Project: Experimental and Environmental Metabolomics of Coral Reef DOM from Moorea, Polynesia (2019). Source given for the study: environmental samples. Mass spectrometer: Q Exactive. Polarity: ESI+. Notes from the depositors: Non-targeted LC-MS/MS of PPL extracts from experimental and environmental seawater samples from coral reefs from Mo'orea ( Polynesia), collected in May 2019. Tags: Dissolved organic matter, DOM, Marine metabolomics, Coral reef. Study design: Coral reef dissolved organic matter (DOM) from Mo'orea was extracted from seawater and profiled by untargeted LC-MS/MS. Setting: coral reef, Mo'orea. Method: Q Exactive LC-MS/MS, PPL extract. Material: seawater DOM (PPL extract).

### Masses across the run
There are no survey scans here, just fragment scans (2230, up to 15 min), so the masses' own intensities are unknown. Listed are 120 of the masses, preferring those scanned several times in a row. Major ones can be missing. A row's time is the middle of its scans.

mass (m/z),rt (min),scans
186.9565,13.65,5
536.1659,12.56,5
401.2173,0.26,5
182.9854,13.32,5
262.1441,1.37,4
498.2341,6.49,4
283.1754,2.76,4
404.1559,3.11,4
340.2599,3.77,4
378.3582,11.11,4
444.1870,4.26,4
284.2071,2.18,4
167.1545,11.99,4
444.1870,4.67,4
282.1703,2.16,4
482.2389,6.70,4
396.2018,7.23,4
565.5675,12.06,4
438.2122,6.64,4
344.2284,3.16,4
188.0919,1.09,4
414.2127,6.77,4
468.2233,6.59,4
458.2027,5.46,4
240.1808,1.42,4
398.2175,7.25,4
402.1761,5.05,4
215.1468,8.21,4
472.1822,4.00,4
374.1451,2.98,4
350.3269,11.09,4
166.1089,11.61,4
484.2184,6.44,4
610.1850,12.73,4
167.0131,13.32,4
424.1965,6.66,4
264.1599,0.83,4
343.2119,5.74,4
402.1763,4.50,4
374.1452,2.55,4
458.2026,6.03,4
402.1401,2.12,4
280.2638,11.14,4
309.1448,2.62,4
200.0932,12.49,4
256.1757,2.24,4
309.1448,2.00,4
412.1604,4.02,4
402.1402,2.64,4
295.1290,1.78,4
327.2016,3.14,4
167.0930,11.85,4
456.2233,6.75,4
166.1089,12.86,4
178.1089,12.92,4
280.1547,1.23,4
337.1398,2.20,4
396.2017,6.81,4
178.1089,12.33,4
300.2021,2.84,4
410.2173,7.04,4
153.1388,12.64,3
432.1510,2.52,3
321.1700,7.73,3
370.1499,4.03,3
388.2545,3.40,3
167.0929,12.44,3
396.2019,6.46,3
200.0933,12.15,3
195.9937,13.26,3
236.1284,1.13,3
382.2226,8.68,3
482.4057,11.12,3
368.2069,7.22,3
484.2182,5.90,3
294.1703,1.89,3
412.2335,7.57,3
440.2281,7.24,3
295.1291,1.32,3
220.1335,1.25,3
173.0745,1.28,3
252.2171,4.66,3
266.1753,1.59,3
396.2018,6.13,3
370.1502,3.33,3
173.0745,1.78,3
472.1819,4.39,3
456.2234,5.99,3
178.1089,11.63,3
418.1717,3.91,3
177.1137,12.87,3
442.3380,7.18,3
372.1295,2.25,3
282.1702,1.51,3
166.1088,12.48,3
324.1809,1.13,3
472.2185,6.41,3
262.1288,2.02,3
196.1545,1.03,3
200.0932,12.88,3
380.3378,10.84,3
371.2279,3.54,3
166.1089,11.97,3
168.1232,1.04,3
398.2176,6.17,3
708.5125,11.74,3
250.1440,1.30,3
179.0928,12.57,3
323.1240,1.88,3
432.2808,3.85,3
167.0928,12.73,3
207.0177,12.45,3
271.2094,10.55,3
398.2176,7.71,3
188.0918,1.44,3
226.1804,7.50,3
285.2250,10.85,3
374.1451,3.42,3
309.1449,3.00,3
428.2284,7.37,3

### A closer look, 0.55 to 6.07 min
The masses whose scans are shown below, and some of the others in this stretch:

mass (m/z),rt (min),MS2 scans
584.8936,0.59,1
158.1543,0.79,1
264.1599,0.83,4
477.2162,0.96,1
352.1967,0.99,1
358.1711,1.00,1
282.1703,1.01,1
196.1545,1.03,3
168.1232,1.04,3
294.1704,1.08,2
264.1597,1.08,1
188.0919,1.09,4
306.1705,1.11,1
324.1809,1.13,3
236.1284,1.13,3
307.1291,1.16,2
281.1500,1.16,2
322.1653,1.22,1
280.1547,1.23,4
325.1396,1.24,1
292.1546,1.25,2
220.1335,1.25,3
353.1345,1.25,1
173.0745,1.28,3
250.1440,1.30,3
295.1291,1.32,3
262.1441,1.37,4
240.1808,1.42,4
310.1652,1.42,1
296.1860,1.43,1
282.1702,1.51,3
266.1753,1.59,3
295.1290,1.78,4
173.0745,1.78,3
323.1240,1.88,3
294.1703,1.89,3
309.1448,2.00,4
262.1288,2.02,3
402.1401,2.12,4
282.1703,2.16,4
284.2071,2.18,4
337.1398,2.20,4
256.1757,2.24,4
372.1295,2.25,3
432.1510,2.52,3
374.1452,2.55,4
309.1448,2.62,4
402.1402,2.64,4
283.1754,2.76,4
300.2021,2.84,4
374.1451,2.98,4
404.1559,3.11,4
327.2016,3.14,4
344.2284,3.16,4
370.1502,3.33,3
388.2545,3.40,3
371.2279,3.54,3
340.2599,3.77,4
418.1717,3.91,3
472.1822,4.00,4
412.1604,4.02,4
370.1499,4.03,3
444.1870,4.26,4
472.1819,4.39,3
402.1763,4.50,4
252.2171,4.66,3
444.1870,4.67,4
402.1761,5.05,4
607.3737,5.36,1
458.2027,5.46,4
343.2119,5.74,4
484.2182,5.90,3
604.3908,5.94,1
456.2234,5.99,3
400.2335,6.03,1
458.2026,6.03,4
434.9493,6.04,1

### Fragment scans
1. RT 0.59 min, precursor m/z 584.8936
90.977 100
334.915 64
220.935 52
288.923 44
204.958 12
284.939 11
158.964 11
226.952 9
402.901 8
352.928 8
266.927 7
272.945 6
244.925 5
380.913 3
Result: Reads as inorganic or metal-containing ion. (p = 0.80)

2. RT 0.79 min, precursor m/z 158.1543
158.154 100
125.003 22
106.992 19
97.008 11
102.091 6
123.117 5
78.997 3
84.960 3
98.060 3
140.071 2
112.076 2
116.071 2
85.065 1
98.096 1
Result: Ion formula C9H20NO+; adduct and structure open. This scan alone may not settle the call.

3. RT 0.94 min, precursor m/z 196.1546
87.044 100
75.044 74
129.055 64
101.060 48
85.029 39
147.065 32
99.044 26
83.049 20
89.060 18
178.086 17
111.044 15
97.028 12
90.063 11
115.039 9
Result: C8H22NO4+; most likely C8H18O4 as [M+NH4]+. No structure assigned. (p = 0.84).
Assigned peaks: 101.060 C5H9O2+; 99.044 C5H7O2+; 89.060 C4H9O2+; 87.044 C4H7O2+; 85.029 C4H5O2+; 83.049 C5H7O+; 75.044 C3H7O2+

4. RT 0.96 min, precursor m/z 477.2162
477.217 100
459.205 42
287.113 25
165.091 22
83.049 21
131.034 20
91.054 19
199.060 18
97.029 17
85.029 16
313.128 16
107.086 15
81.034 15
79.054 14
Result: Losses from the precursor: H2O to 459.205. Fragments with one fitting formula: 131.034 C5H7O4+, 107.086 C8H11+, 97.029 C5H5O2+, 91.054 C7H7+, 85.029 C4H5O2+, 83.049 C5H7O+, 81.034 C5H5O+, 79.054 C6H7+. Ranked ion formulas (unconfirmed): C22H37O9S+ 0.26. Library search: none.

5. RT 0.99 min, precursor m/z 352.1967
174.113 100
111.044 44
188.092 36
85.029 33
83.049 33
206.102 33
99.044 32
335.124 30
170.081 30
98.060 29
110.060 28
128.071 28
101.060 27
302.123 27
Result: Tentative composition C15H30NO8+. This scan alone may not settle the call. (p = 0.86).
Assigned peaks: 206.102 C8H16NO5+; 188.092 C8H14NO4+; 174.113 C8H16NO3+; 170.081 C8H12NO3+; 128.071 C6H10NO2+; 111.044 C6H7O2+; 110.060 C6H8NO+; 101.060 C5H9O2+; 99.044 C5H7O2+; 98.060 C5H8NO+; 85.029 C4H5O2+; 83.049 C5H7O+

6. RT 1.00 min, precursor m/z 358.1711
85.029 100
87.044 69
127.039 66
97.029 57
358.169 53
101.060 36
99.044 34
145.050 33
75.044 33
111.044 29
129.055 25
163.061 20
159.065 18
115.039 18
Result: Fragments with one fitting formula: 163.061 C6H11O5+, 145.050 C6H9O4+, 129.055 C6H9O3+, 127.039 C6H7O3+, 115.039 C5H7O3+, 111.044 C6H7O2+, 101.060 C5H9O2+, 99.044 C5H7O2+, 97.029 C5H5O2+, 87.044 C4H7O2+, 85.029 C4H5O2+, 75.044 C3H7O2+. Formula: undetermined. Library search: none.

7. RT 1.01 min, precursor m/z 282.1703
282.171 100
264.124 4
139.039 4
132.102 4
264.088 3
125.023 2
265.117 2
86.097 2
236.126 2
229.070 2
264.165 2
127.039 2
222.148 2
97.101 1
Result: Tentative composition C15H24NO4+. (p = 0.64).
Assigned peaks: 282.171 precursor; 222.148 C13H20NO2+ (C2H4O2 lost); 139.039 C7H7O3+; 132.102 C6H14NO2+; 127.039 C6H7O3+; 125.023 C6H5O3+; 97.101 C7H13+; 86.097 C5H12N+

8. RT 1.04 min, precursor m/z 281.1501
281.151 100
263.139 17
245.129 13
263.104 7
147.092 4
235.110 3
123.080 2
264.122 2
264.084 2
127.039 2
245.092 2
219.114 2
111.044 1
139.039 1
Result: Tentative composition C14H21N2O4+. (p = 0.54).
Assigned peaks: 281.151 precursor; 263.139 C14H19N2O3+ (H2O lost); 245.129 C14H17N2O2+ (2 H2O lost); 219.114 C12H15N2O2+ (C2H6O2 lost); 147.092 C9H11N2+; 139.039 C7H7O3+; 127.039 C6H7O3+; 111.044 C6H7O2+

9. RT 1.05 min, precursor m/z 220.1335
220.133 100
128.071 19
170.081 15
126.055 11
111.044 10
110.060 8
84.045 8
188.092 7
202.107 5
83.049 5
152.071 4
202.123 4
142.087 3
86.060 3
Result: C13H18NO2+; most likely C13H17NO2 as [M+H]+. No structure assigned. (p = 0.80).
Assigned peaks: 220.133 precursor; 202.123 C13H16NO+ (H2O lost); 152.071 C8H10NO2+ (C5H8 lost); 142.087 C7H12NO2+ (C6H6 lost); 128.071 C6H10NO2+ (C7H8 lost); 126.055 C6H8NO2+ (C7H10 lost); 111.044 C6H7O2+; 110.060 C6H8NO+; 86.060 C4H8NO+; 84.045 C4H6NO+; 83.049 C5H7O+

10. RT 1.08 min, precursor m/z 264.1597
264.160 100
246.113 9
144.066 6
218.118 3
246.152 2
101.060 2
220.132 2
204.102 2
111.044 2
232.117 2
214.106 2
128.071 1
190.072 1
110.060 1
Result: Tentative composition C15H22NO3+. (p = 0.65).
Assigned peaks: 264.160 precursor; 218.118 C13H16NO2+ (C2H6O lost); 204.102 C12H14NO2+ (C3H8O lost); 144.066 C6H10NO3+; 128.071 C6H10NO2+; 111.044 C6H7O2+; 110.060 C6H8NO+; 101.060 C5H9O2+

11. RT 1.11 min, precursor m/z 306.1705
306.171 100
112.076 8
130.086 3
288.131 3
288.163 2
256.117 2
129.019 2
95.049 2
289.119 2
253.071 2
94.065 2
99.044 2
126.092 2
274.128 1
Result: C17H24NO4+; most likely C17H23NO4 as [M+H]+. No structure assigned. This scan alone may not settle the call. (p = 0.82).
Assigned peaks: 306.171 precursor; 130.086 C6H12NO2+; 129.019 C5H5O4+; 126.092 C7H12NO+; 112.076 C6H10NO+; 99.044 C5H7O2+; 95.049 C6H7O+; 94.065 C6H8N+

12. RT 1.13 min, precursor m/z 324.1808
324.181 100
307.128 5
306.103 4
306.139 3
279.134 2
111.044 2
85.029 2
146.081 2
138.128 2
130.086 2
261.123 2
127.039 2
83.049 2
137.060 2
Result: Tentative composition C17H26NO5+. (p = 0.55).
Assigned peaks: 324.181 precursor; 146.081 C6H12NO3+; 138.128 C9H16N+; 137.060 C8H9O2+; 130.086 C6H12NO2+; 127.039 C6H7O3+; 111.044 C6H7O2+; 85.029 C4H5O2+; 83.049 C5H7O+

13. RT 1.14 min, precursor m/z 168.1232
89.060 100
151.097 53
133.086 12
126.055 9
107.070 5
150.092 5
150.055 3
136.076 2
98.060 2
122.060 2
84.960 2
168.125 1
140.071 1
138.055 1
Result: Likely Triethylene glycol, OCCOCCOCCO (C6H14O4, [M+NH4]+). (p = 0.81).
Ranked candidates for C6H14O4 [M+NH4]+: Triethylene glycol, OCCOCCOCCO, p=0.81; none of these, p=0.19
Assigned peaks: 168.125 precursor; 151.097 C6H15O4+ (NH3 lost); 133.086 C6H13O3+ (H2O + NH3 lost); 107.070 C4H11O3+ from *OCCOCCO; 89.060 C4H9O2+ from *CCOCCO

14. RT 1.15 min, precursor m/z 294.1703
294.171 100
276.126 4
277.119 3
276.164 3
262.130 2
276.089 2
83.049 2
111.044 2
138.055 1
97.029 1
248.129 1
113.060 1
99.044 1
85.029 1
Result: Tentative composition C16H24NO4+. (p = 0.77).
Assigned peaks: 294.171 precursor; 248.129 C14H18NO3+ (C2H6O lost); 138.055 C7H8NO2+; 113.060 C6H9O2+; 111.044 C6H7O2+; 99.044 C5H7O2+; 97.029 C5H5O2+; 85.029 C4H5O2+; 83.049 C5H7O+

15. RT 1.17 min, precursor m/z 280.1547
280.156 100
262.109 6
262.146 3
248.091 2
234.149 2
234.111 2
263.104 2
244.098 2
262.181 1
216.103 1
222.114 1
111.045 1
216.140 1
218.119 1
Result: Tentative composition C15H22NO4+.

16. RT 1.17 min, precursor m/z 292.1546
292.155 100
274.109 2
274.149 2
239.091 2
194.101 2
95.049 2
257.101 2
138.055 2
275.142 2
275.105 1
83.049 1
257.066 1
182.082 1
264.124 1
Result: C16H22NO4+; most likely C16H21NO4 as [M+H]+. No structure assigned. (p = 0.77).
Assigned peaks: 292.155 precursor; 264.124 C14H18NO4+ (C2H4 lost); 182.082 C9H12NO3+; 138.055 C7H8NO2+; 95.049 C6H7O+; 83.049 C5H7O+

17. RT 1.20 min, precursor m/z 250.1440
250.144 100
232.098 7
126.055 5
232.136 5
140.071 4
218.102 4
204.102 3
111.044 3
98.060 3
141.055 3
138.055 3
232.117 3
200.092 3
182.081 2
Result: Tentative composition C14H20NO3+. (p = 0.89).
Assigned peaks: 250.144 precursor; 204.102 C12H14NO2+ (C2H6O lost); 182.081 C9H12NO3+ (C5H8 lost); 141.055 C7H9O3+; 140.071 C7H10NO2+; 138.055 C7H8NO2+; 126.055 C6H8NO2+; 111.044 C6H7O2+; 98.060 C5H8NO+

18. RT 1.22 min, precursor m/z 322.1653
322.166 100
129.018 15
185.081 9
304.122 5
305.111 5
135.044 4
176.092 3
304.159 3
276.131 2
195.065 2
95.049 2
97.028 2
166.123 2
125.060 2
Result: Tentative composition C17H24NO5+. (p = 0.75).
Assigned peaks: 322.166 precursor; 195.065 C10H11O4+; 185.081 C9H13O4+; 176.092 C7H14NO4+; 166.123 C10H16NO+; 135.044 C8H7O2+; 129.018 C5H5O4+; 125.060 C7H9O2+; 97.028 C5H5O2+; 95.049 C6H7O+

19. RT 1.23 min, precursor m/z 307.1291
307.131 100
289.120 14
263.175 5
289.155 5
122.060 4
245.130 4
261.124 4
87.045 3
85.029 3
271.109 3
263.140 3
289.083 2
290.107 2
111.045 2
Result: Losses from the precursor: 2 H2O to 271.109, CO2 to 263.140, CH2O2 to 261.124. Fragments with one fitting formula: 122.060 C7H8NO+, 87.045 C4H7O2+, 85.029 C4H5O2+. Formula: undetermined. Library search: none.

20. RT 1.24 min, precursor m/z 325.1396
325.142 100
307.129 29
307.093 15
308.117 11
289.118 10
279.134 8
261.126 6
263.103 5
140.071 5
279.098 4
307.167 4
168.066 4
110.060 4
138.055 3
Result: C15H21N2O6+; most likely C15H20N2O6 as [M+H]+. No structure assigned. (p = 0.74).
Assigned peaks: 325.142 precursor; 307.129 C15H19N2O5+ (H2O lost); 289.118 C15H17N2O4+ (2 H2O lost); 279.134 C14H19N2O4+ (CH2O2 lost); 279.098 C13H15N2O5+ (C2H6O lost); 263.103 C13H15N2O4+ (C2H6O2 lost); 168.066 C8H10NO3+; 140.071 C7H10NO2+; 138.055 C7H8NO2+; 110.060 C6H8NO+

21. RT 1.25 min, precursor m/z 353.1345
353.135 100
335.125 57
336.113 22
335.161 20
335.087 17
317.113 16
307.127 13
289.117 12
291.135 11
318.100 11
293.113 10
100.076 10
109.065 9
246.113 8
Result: Tentative composition C16H21N2O7+. (p = 0.60).
Assigned peaks: 353.135 precursor; 335.125 C16H19N2O6+ (H2O lost); 293.113 C14H17N2O5+ (C2H4O2 lost); 291.135 C15H19N2O4+ (CH2O3 lost); 246.113 C14H16NO3+; 109.065 C7H9O+; 100.076 C5H10NO+

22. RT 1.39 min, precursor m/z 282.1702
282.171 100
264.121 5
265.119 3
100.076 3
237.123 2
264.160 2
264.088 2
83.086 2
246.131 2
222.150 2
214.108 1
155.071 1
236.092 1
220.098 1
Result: Ion formula C15H24NO4+; adduct and structure open. (p = 0.94).
Assigned peaks: 282.171 precursor; 264.160 C15H22NO3+ (H2O lost); 222.150 C13H20NO2+ (C2H4O2 lost); 220.098 C12H14NO3+; 214.108 C10H16NO4+ (C5H8 lost); 155.071 C8H11O3+; 100.076 C5H10NO+; 83.086 C6H11+

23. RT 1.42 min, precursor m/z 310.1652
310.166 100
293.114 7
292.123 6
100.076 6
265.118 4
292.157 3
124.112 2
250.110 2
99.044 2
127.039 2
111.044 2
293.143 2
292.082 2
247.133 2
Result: Ion formula C16H24NO5+; adduct and structure open. This ion alone may not settle the call.

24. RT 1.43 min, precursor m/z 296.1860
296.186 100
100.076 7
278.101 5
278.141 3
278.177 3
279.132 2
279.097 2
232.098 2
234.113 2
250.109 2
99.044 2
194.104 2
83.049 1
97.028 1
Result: C16H26NO4+; most likely C16H25NO4 as [M+H]+. No structure assigned. (p = 0.77).
Assigned peaks: 296.186 precursor; 234.113 C13H16NO3+; 100.076 C5H10NO+; 99.044 C5H7O2+; 97.028 C5H5O2+; 83.049 C5H7O+

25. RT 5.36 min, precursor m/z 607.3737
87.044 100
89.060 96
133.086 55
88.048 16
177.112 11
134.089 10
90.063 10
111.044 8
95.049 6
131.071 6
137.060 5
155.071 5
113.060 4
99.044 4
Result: C26H56NO14+; most likely C26H52O14 as [M+NH4]+. No structure assigned. What was isolated is the M+1 isotope of that ion. (p = 0.84)

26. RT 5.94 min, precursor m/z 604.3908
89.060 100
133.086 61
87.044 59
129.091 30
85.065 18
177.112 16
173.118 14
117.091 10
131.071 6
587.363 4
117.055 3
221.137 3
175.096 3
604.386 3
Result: Tentatively C=CCOCCOCCOCCOCCOCCOCCOCCOCCOCCOCCOCCOCCO (C27H54O13, [M+NH4]+). (p = 0.56).
Ranked candidates for C27H54O13 [M+NH4]+: C=CCOCCOCCOCCOCCOCCOCCOCCOCCOCCOCCOCCOCCO, p=0.56; none of these, p=0.44
Assigned peaks: 604.386 precursor; 587.363 C27H55O13+ (NH3 lost); 177.112 C8H17O4+; 173.118 C9H17O3+; 133.086 C6H13O3+; 131.071 C6H11O3+; 129.091 C7H13O2+; 117.091 C6H13O2+; 89.060 C4H9O2+; 87.044 C4H7O2+; 85.065 C5H9O+

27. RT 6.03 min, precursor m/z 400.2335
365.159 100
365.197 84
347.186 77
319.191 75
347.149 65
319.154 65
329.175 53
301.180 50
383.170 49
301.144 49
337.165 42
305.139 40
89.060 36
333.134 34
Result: C20H34NO7+; most likely C20H30O7 as [M+NH4]+. No structure assigned. (p = 0.91).
Assigned peaks: 365.197 C20H29O6+ (H2O + NH3 lost); 347.186 C20H27O5+ (2 H2O + NH3 lost); 337.165 C18H25O6+; 329.175 C20H25O4+; 319.191 C19H27O4+; 319.154 C18H23O5+; 305.139 C17H21O5+; 301.180 C19H25O3+; 301.144 C18H21O4+; 89.060 C4H9O2+

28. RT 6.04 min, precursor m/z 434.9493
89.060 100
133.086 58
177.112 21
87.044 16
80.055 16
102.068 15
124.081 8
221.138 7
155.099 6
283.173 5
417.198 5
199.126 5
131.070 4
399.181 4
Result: Fragments with one fitting formula: 133.086 C6H13O3+, 89.060 C4H9O2+, 87.044 C4H7O2+. Formula: undetermined. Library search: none.

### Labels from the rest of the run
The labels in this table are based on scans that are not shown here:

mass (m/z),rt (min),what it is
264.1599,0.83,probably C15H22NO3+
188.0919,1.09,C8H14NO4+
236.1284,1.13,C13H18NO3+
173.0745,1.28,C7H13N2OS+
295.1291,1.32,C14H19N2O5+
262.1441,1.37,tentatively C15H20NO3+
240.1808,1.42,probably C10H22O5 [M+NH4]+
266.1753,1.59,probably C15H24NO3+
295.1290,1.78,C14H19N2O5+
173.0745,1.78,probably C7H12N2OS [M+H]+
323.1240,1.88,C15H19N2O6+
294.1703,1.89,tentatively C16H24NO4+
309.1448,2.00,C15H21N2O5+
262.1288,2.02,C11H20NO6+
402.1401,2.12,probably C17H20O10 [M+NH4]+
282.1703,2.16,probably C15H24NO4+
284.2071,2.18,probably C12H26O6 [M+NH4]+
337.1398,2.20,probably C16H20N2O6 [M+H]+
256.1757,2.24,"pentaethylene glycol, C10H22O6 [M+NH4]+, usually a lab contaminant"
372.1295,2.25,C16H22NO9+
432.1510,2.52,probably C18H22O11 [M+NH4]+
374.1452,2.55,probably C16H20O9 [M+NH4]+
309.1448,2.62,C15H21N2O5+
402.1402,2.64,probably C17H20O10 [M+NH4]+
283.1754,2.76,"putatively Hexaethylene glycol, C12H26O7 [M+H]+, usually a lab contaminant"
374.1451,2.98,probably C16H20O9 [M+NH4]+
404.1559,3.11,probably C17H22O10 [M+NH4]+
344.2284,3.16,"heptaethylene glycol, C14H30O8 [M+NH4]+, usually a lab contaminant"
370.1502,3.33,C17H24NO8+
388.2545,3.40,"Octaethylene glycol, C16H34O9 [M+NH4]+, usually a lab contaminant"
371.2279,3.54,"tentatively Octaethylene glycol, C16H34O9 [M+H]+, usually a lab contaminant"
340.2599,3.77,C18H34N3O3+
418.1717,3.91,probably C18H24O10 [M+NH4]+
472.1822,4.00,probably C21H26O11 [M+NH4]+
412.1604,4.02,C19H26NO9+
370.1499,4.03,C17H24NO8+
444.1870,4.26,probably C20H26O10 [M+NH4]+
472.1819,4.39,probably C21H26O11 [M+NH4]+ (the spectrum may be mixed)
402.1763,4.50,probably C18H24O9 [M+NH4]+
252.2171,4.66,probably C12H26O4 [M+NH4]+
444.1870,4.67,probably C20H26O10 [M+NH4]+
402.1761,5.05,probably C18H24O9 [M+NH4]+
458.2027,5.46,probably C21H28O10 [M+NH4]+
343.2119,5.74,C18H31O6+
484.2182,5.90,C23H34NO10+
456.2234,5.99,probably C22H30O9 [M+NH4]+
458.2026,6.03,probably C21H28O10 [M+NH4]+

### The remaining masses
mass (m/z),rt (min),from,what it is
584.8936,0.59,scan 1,probably an inorganic or metal-containing ion
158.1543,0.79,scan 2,probably C9H20NO+
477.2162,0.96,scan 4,not assigned
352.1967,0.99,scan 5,tentatively C15H30NO8+
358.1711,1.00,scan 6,not assigned
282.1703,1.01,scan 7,tentatively C15H24NO4+
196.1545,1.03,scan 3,probably C8H18O4 [M+NH4]+
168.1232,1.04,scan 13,"likely Triethylene glycol, C6H14O4 [M+NH4]+, usually a lab contaminant"
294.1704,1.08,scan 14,tentatively C16H24NO4+
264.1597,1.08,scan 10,tentatively C15H22NO3+
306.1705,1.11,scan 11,probably C17H23NO4 [M+H]+
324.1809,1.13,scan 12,tentatively C17H26NO5+
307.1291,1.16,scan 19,not assigned
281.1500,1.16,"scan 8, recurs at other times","tentatively C14H21N2O4+ (perhaps background, or a peak's tail)"
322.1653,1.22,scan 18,tentatively C17H24NO5+
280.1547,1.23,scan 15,tentatively C15H22NO4+
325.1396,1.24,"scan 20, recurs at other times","probably C15H20N2O6 [M+H]+ (perhaps background, or a peak's tail)"
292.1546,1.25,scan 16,probably C16H21NO4 [M+H]+
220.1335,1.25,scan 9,probably C13H17NO2 [M+H]+
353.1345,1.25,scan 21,tentatively C16H21N2O7+
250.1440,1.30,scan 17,tentatively C14H20NO3+
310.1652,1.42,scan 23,probably C16H24NO5+
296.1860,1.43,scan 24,probably C16H25NO4 [M+H]+
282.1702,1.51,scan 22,C15H24NO4+
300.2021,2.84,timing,"probably [M+NH4]+ of the molecule that gives 283.1754 (putatively Hexaethylene glycol), usually a lab contaminant"
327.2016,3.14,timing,"probably [M+H]+ of the molecule that gives 344.2284 (heptaethylene glycol), usually a lab contaminant"
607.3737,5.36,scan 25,perhaps an isotope peak of C26H56NO14+
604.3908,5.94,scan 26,"tentatively C=CCOCCOCCOCCOCCOCCOCCOCCOCCOCCOCCOCCOCCO, C27H54O13 [M+NH4]+, usually a lab contaminant"
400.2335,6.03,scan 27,probably C20H30O7 [M+NH4]+
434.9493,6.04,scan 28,not assigned

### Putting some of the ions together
- At 2.76 min, 2 masses probably come from one molecule, putatively Hexaethylene glycol (C12H26O7), usually a lab contaminant: 283.1754 [M+H]+ and 300.2021 [M+NH4]+.
- At 3.16 min, 2 masses probably come from one molecule, heptaethylene glycol (C14H30O8), usually a lab contaminant: 344.2284 [M+NH4]+ and 327.2016 [M+H]+.